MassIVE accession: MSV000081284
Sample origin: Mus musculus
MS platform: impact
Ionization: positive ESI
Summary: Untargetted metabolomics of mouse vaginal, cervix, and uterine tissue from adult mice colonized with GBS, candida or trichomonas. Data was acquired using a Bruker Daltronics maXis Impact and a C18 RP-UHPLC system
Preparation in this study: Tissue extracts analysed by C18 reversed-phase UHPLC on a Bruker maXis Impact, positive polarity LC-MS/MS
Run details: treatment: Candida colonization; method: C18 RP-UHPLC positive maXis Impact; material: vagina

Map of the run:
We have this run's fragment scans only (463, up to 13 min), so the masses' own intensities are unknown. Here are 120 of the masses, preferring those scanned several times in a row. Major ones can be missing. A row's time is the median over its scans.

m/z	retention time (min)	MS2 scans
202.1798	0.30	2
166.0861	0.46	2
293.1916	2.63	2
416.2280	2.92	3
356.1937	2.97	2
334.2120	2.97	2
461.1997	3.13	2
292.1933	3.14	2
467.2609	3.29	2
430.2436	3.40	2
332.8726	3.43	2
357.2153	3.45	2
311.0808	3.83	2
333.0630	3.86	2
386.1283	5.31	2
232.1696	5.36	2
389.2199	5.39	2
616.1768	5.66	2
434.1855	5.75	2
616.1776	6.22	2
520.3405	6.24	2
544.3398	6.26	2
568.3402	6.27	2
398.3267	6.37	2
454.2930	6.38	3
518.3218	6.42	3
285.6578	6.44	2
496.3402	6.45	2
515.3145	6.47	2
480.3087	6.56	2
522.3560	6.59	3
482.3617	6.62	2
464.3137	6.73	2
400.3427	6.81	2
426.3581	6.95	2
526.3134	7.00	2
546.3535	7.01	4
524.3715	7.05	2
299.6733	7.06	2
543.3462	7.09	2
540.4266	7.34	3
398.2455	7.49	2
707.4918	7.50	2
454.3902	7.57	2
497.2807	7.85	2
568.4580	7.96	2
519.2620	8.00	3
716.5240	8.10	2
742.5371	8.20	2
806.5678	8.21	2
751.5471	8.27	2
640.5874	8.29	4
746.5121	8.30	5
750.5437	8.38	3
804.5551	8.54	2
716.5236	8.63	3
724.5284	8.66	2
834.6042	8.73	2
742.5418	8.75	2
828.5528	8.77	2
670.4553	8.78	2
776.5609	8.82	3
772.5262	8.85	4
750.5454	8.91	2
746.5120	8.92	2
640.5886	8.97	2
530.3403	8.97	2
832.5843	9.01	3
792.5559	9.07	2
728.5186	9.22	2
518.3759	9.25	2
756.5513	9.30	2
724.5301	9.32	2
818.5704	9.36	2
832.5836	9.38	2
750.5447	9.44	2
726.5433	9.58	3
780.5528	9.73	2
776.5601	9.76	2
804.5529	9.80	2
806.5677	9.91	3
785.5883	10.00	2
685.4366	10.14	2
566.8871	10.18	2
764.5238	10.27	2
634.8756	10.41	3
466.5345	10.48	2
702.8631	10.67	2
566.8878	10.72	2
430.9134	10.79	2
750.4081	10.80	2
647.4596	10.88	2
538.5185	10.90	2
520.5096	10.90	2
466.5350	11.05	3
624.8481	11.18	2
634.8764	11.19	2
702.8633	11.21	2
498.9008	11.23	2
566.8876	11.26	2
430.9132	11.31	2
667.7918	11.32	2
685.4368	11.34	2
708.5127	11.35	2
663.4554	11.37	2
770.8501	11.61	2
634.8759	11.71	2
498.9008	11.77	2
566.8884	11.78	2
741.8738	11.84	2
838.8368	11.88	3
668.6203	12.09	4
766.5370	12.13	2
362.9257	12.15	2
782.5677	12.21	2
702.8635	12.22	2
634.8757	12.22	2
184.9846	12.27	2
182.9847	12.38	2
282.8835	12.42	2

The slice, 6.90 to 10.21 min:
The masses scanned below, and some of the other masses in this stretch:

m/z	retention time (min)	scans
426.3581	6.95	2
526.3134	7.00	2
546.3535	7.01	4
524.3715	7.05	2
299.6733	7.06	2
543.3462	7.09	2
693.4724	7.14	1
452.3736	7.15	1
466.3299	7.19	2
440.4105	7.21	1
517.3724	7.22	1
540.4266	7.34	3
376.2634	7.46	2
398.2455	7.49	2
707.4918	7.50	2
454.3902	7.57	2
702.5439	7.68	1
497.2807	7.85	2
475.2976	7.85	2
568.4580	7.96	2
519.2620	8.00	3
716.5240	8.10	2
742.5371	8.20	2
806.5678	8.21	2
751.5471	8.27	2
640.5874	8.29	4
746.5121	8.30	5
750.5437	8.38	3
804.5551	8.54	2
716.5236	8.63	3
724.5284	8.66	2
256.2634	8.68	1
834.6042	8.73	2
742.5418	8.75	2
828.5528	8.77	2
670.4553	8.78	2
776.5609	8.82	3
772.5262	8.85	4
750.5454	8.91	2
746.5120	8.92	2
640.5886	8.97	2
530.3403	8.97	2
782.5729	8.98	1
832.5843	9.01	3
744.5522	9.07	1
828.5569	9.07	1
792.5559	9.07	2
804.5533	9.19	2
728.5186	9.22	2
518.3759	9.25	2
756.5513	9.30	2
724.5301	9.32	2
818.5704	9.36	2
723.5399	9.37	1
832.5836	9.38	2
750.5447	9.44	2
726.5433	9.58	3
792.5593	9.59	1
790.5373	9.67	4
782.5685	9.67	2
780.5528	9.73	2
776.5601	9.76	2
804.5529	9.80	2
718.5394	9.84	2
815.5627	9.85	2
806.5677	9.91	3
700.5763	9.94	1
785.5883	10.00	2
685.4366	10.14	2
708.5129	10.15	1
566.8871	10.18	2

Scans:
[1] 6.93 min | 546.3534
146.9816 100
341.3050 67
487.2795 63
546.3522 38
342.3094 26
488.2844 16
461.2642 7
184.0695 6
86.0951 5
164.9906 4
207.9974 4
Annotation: Probably LPC 18:0, C26H54NO7P, as [M+Na]+.
Peaks:
146.9816: C2H5NaO4P+
207.9974: C3H8NNaO6P+
341.3050: C21H41O3+
461.2642: C21H43NaO7P+ (loss of C5H11N)
487.2795: C23H45NaO7P+ (loss of C3H9N)
546.3522: precursor

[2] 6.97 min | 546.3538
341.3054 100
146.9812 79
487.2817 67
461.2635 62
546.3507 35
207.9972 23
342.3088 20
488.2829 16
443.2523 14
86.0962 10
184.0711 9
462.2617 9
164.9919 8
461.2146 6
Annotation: Probably LPC 18:0, C26H54NO7P, as [M+Na]+.
Peaks:
86.0962: C5H12N+
146.9812: C2H5NaO4P+
164.9919: C2H7NaO5P+
207.9972: C3H8NNaO6P+
341.3054: C21H41O3+
443.2523: C21H41NaO6P+
461.2635: C21H43NaO7P+ (loss of C5H11N)
487.2817: C23H45NaO7P+ (loss of C3H9N)
546.3507: precursor

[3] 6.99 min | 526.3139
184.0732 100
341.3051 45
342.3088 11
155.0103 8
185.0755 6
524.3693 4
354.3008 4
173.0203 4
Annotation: A weak lead: LPS 18:0, C24H48NO9P, [M+H]+.
Peaks:
155.0103: C3H8O5P+
173.0203: C3H10O6P+
341.3051: C21H41O3+
354.3008: C21H40NO3+

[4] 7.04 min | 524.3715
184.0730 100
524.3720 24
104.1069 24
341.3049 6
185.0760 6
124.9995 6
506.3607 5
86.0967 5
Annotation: Appears at about the same time as scan 1, and the two masses fit one molecule, C26H54NO7P, as [M+Na]+ there and [M+H]+ here. LPC 18:0, C26H54NO7P, [M+H]+; lysophosphatidylcholine by its class-specific fragments.
Peaks:
86.0967: C5H12N+
104.1069: C5H14NO+
124.9995: C2H6O4P+
341.3049: C21H41O3+
506.3607: C26H53NO6P+ (loss of H2O)
524.3720: precursor

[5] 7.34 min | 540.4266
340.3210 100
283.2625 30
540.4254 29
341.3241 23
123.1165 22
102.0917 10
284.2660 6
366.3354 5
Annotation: Likely formula C31H57NO6 ([M+H]+, ion C31H58NO6+).
Possible structures for C31H57NO6 [M+H]+ (probability):
CCCCCCCCCCCCCCCC(=O)OCCN1C(C)(C)CC(OC(=O)CCC(=O)O)CC1(C)C (in silico), p=0.23
something else, p=0.77
Peaks:
102.0917: C5H12NO+
123.1165: C9H15+
283.2625: C18H35O2+
340.3210: C21H42NO2+
366.3354: C23H44NO2+
540.4254: precursor

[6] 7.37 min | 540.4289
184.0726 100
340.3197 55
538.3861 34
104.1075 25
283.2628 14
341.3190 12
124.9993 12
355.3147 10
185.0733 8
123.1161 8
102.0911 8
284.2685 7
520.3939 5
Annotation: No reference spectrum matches. No confident formula. Small ions: 123.1161 C9H15+, 104.1075 C5H14NO+. Commonly read as 104.1075 (choline), though other structures fit.

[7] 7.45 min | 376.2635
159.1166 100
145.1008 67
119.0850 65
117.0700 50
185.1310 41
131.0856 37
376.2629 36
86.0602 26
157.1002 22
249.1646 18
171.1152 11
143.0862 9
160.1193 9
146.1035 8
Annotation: Likely formula C26H33NO ([M+H]+, ion C26H34NO+).
Peaks:
86.0602: C4H8NO+
117.0700: C9H9+
119.0850: C9H11+
131.0856: C10H11+
143.0862: C11H11+
145.1008: C11H13+
157.1002: C12H13+
159.1166: C12H15+
249.1646: C19H21+
376.2629: precursor

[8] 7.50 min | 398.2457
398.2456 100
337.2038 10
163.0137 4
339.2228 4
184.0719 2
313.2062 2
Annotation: Appears at about the same time as scan 7, and together they fit one molecule, C26H33NO, as [M+H]+ there and [M+Na]+ here. That would make the ion C26H33NNaO+.

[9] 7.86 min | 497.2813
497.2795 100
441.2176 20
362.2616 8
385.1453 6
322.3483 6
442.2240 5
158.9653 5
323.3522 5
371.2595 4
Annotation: Tentative composition C24H41N4O5S+. A better scan would help confirm this.
Possible structures for C24H40N4O5S [M+H]+ (probability):
Cc1c(C)c(S(=O)(=O)NC(N)=NCCCC(N)C(=O)OC(C)(C)C)c(C)c2c1OC(C)(C)CC2, p=0.31
something else, p=0.69
Peaks:
362.2616: C21H36N3S+
441.2176: C20H33N4O5S+ (loss of C4H8)
442.2240: C20H34N4O5S+•
497.2795: precursor

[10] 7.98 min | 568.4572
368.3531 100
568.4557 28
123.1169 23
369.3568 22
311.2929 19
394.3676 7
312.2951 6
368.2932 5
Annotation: Likely formula C33H61NO6 ([M+H]+, ion C33H62NO6+).
Possible structures for C33H61NO6 [M+H]+ (probability):
CCCCCCCCCCCCCCCCCC(=O)OCCN1C(C)(C)CC(OC(=O)CCC(=O)O)CC1(C)C (in silico), p=0.21
something else, p=0.79
Peaks:
123.1169: C9H15+
311.2929: C20H39O2+
368.3531: C23H46NO2+
394.3676: C25H48NO2+
568.4557: precursor

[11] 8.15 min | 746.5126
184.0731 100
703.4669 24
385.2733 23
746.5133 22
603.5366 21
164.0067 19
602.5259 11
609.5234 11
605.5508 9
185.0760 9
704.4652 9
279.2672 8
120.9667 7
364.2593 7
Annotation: Tentative composition C41H74NNaO7P+.
Peaks:
279.2672: C19H35O+
385.2733: C25H37O3+
603.5366: C39H71O4+
605.5508: C39H73O4+
703.4669: C39H69NaO7P+ (loss of C2H5N)
704.4652: C38H68NNaO7P+ (loss of C3H6)
746.5133: precursor

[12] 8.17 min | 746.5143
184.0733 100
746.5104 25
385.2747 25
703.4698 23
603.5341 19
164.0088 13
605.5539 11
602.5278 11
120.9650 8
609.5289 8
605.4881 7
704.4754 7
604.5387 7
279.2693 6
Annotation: Tentative composition C41H74NNaO7P+.
Peaks:
164.0088: C2H8NNaO4P+
279.2693: C19H35O+
385.2747: C25H37O3+
605.4881: C39H66NaO3+
703.4698: C39H69NaO7P+ (loss of C2H5N)
746.5104: precursor

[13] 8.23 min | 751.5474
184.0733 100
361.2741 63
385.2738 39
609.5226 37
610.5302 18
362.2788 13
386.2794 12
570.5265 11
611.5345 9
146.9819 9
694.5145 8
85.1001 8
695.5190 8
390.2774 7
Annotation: Ion formula C43H77NO7P+; adduct and structure open. Likely class: Glycerophospholipids. What was isolated is the M+1 isotope of that ion.

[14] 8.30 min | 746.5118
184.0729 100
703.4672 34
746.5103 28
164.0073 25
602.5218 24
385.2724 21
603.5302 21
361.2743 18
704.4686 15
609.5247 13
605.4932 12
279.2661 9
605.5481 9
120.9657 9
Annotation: Tentative composition C41H74NNaO7P+.
Peaks:
164.0073: C2H8NNaO4P+
279.2661: C17H36NaO+
361.2743: C23H37O3+
603.5302: C37H72NaO4+
703.4672: C39H69NaO7P+ (loss of C2H5N)
746.5103: precursor

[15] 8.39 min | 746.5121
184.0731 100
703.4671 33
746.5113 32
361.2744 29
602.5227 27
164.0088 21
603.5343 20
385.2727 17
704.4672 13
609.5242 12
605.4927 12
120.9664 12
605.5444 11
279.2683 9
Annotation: Tentative composition C41H74NNaO7P+.
Peaks:
164.0088: C2H8NNaO4P+
279.2683: C19H35O+
361.2744: C23H37O3+
703.4671: C39H69NaO7P+ (loss of C2H5N)
746.5113: precursor

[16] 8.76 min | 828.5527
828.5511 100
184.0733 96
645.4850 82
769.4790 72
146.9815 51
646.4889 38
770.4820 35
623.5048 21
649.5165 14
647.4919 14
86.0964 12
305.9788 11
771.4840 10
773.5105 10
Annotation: Tentative composition C46H80NNaO8P+.
Peaks:
86.0964: C5H12N+
146.9815: C2H5NaO4P+
623.5048: C41H67O4+
769.4790: C43H71NaO8P+ (loss of C3H9N)
828.5511: precursor

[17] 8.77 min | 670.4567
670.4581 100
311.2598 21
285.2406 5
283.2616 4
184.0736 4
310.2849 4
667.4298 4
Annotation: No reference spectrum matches. Ranked ion formulas (unconfirmed): C36H64NO10+ 0.09.

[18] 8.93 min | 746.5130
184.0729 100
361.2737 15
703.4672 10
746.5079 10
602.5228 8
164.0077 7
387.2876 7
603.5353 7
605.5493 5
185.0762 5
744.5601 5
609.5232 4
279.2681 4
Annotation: Tentative composition C41H74NNaO7P+.
Peaks:
164.0077: C2H8NNaO4P+
279.2681: C19H35O+
361.2737: C23H37O3+
603.5353: C39H71O4+
609.5232: C39H70NaO3+
703.4672: C39H69NaO7P+ (loss of C2H5N)
746.5079: precursor

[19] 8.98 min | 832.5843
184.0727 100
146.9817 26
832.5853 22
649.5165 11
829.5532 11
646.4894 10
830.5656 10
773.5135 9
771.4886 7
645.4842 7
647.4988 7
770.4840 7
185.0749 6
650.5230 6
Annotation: Tentative composition C46H84NNaO8P+.
Peaks:
146.9817: C2H5NaO4P+
832.5853: precursor

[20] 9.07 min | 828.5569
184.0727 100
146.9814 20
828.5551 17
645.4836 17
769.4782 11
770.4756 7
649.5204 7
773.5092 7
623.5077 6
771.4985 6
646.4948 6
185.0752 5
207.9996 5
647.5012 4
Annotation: Tentative composition C46H80NNaO8P+.
Peaks:
146.9814: C2H5NaO4P+
649.5204: C43H69O4+
769.4782: C43H71NaO8P+ (loss of C3H9N)
770.4756: C42H70NNaO8P+ (loss of C4H10)
828.5551: precursor

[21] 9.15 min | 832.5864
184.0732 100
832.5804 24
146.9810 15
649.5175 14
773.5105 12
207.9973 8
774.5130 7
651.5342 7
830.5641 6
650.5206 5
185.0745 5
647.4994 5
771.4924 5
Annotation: Tentative composition C46H84NNaO8P+. Likely class: Glycerophospholipids.
Peaks:
146.9810: C2H5NaO4P+
207.9973: C3H8NNaO6P+
773.5105: C43H75NaO8P+ (loss of C3H9N)
832.5804: precursor

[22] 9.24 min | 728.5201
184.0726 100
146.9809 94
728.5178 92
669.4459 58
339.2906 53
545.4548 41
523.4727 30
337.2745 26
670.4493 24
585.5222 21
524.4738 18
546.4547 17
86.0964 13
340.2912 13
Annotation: Tentative composition C38H76NNaO8P+.
Peaks:
86.0964: C5H12N+
146.9809: C2H5NaO4P+
337.2745: C21H37O3+
339.2906: C21H39O3+
523.4727: C33H63O4+
585.5222: C37H70NaO3+
669.4459: C35H67NaO8P+ (loss of C3H9N)
728.5178: precursor

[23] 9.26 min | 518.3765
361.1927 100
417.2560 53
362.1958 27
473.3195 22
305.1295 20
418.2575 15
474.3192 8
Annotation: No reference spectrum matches. Ranked ion formulas (unconfirmed): C31H53NO3P+ 0.12. Losses from the precursor: C2H7N to 473.3195.

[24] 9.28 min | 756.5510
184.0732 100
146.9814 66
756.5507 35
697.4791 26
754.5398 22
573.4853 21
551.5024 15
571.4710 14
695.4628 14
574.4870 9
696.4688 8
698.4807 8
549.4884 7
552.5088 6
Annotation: Likely formula C42H78NO8P ([M+H]+, ion C42H79NO8P+).
Peaks:
549.4884: C35H65O4+
551.5024: C35H67O4+
571.4710: C37H63O4+
573.4853: C37H65O4+
697.4791: C39H70O8P+ (loss of C3H9N)
756.5507: precursor

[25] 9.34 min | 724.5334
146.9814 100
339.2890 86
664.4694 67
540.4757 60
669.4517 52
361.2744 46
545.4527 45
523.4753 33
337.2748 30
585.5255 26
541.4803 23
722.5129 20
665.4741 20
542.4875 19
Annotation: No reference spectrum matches. No confident formula.

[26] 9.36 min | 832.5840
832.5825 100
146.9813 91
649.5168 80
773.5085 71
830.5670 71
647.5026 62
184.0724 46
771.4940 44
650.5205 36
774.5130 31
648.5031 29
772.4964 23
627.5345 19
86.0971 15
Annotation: Tentative composition C48H83NO8P+. A better scan would help confirm this.
Peaks:
86.0971: C5H12N+
627.5345: C41H71O4+
773.5085: C45H74O8P+ (loss of C3H9N)
832.5825: precursor

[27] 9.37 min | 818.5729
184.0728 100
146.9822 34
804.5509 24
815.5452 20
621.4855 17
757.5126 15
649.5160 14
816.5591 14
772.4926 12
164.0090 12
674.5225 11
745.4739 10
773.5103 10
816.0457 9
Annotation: Tentative composition C47H81NO8P+. A better scan would help confirm this.
Peaks:
757.5126: C45H74O7P+ (loss of C2H7NO)
773.5103: C45H74O8P+ (loss of C2H7N)
804.5509: C46H79NO8P+ (loss of CH2)

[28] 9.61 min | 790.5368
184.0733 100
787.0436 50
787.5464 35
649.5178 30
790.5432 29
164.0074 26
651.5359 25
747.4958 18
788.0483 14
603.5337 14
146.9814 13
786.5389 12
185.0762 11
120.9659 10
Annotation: Tentative composition C45H77NO8P+. A better scan would help confirm this.
Peaks:
603.5337: C39H71O4+
649.5178: C43H69O4+
651.5359: C43H71O4+
747.4958: C43H72O8P+ (loss of C2H5N)
790.5432: precursor

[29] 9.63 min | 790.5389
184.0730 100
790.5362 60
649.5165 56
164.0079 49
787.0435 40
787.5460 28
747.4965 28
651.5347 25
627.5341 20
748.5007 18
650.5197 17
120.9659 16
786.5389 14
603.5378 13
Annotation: Tentative composition C45H77NO8P+. A better scan would help confirm this.

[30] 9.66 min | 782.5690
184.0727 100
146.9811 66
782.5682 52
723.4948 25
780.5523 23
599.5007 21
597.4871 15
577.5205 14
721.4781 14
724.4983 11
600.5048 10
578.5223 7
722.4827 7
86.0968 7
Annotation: Tentative composition C44H81NO8P+.
Peaks:
86.0968: C5H12N+
577.5205: C37H69O4+
599.5007: C39H67O4+
723.4948: C41H72O8P+ (loss of C3H9N)
782.5682: precursor

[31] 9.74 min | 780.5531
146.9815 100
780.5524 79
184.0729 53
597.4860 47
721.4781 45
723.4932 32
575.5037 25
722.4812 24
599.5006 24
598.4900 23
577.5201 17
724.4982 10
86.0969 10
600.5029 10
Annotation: A weak lead: PC 34:2, C42H80NO8P, [M+Na]+.
Peaks:
86.0969: C5H12N+
146.9815: C2H5NaO4P+
577.5201: C37H69O4+
721.4781: C39H71NaO8P+ (loss of C3H9N)
722.4812: C39H72NaO8P+•
723.4932: C39H73NaO8P+ (loss of C3H7N)
780.5524: precursor

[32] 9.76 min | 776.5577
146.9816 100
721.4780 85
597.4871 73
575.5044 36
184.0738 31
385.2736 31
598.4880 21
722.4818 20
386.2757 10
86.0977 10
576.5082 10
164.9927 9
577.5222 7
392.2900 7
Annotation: Tentative composition C45H79NO7P+.

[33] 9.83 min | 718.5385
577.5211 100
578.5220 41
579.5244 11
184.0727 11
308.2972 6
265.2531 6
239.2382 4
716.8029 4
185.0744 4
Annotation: Ion formula C39H77NO8P+; adduct and structure open. Likely class: Glycerophospholipids. A better scan would help confirm this.
Peaks:
265.2531: C18H33O+
577.5211: C37H69O4+

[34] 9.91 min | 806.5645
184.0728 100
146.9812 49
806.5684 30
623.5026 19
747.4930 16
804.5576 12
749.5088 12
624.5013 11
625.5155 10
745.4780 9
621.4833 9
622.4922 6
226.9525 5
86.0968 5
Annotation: Likely formula C46H80NO8P ([M+H]+, ion C46H81NO8P+).
Peaks:
86.0968: C5H12N+
621.4833: C34H70O7P+
747.4930: C43H72O8P+ (loss of C3H9N)
749.5088: C43H74O8P+ (loss of C3H7N)
806.5684: precursor

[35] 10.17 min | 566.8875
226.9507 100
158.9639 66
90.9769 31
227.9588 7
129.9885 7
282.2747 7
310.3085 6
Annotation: Reads as salt cluster ion.

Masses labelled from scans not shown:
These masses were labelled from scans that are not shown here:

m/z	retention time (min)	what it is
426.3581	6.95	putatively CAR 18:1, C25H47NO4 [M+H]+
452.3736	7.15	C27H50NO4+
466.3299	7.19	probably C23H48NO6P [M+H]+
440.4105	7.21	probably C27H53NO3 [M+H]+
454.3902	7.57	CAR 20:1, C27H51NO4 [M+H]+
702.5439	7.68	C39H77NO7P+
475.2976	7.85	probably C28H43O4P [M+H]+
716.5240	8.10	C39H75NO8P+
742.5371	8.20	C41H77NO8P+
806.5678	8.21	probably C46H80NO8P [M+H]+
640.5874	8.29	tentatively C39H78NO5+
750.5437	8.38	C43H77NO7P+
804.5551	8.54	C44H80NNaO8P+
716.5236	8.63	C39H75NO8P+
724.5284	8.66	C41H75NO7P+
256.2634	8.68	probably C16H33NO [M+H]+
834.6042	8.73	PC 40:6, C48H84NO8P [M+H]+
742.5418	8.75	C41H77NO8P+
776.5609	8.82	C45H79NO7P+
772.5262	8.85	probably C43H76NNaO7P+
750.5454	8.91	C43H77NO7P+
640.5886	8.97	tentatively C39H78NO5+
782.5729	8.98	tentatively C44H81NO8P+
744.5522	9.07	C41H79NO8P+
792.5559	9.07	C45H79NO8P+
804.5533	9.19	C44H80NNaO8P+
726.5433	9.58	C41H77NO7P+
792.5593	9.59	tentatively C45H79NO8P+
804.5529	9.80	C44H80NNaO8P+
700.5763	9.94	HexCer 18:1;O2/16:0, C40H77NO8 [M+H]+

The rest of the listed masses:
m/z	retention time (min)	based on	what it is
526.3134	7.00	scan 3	tentatively LPS 18:0, C24H48NO9P [M+H]+
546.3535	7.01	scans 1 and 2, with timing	probably [M+Na]+ of the molecule that gives 524.3715 (LPC 18:0)
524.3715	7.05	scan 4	LPC 18:0, C26H54NO7P [M+H]+
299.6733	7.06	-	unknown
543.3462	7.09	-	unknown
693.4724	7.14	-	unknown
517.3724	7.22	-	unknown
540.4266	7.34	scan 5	probably C31H57NO6 [M+H]+
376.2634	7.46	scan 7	probably C26H33NO [M+H]+
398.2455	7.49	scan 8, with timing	probably [M+Na]+ of the molecule that gives 376.2634 (C26H33NO)
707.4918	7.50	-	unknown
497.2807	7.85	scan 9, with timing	tentatively C24H41N4O5S+, though it may just be [M+Na]+ of the molecule that gives 475.2976 (C28H43O4P)
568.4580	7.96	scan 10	probably C33H61NO6 [M+H]+
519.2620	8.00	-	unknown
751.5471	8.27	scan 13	perhaps an isotope peak of C43H77NO7P+
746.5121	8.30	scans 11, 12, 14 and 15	tentatively C41H74NNaO7P+
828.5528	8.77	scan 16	tentatively C46H80NNaO8P+
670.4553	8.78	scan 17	unknown
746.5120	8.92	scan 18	tentatively C41H74NNaO7P+
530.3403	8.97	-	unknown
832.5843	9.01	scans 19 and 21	tentatively C46H84NNaO8P+
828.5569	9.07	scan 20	tentatively C46H80NNaO8P+
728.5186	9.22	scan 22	tentatively C38H76NNaO8P+
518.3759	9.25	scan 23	unknown
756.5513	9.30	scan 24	probably C42H78NO8P [M+H]+
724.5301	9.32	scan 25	unknown
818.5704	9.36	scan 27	tentatively C47H81NO8P+
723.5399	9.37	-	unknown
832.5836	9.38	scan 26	tentatively C48H83NO8P+
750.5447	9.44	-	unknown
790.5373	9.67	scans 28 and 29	tentatively C45H77NO8P+
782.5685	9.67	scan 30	tentatively C44H81NO8P+
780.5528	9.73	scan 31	tentatively PC 34:2, C42H80NO8P [M+Na]+
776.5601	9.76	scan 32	tentatively C45H79NO7P+
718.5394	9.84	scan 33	probably C39H77NO8P+
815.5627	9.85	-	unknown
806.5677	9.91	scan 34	probably C46H80NO8P [M+H]+
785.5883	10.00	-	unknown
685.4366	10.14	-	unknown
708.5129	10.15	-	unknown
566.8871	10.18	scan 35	probably a salt cluster ion

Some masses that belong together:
- At 7.05 min, 2 masses probably come from one molecule, LPC 18:0 (C26H54NO7P): 524.3715 [M+H]+ and 546.3535 [M+Na]+.
- At 7.46 min, 2 masses probably come from one molecule, C26H33NO: 376.2634 [M+H]+ and 398.2455 [M+Na]+.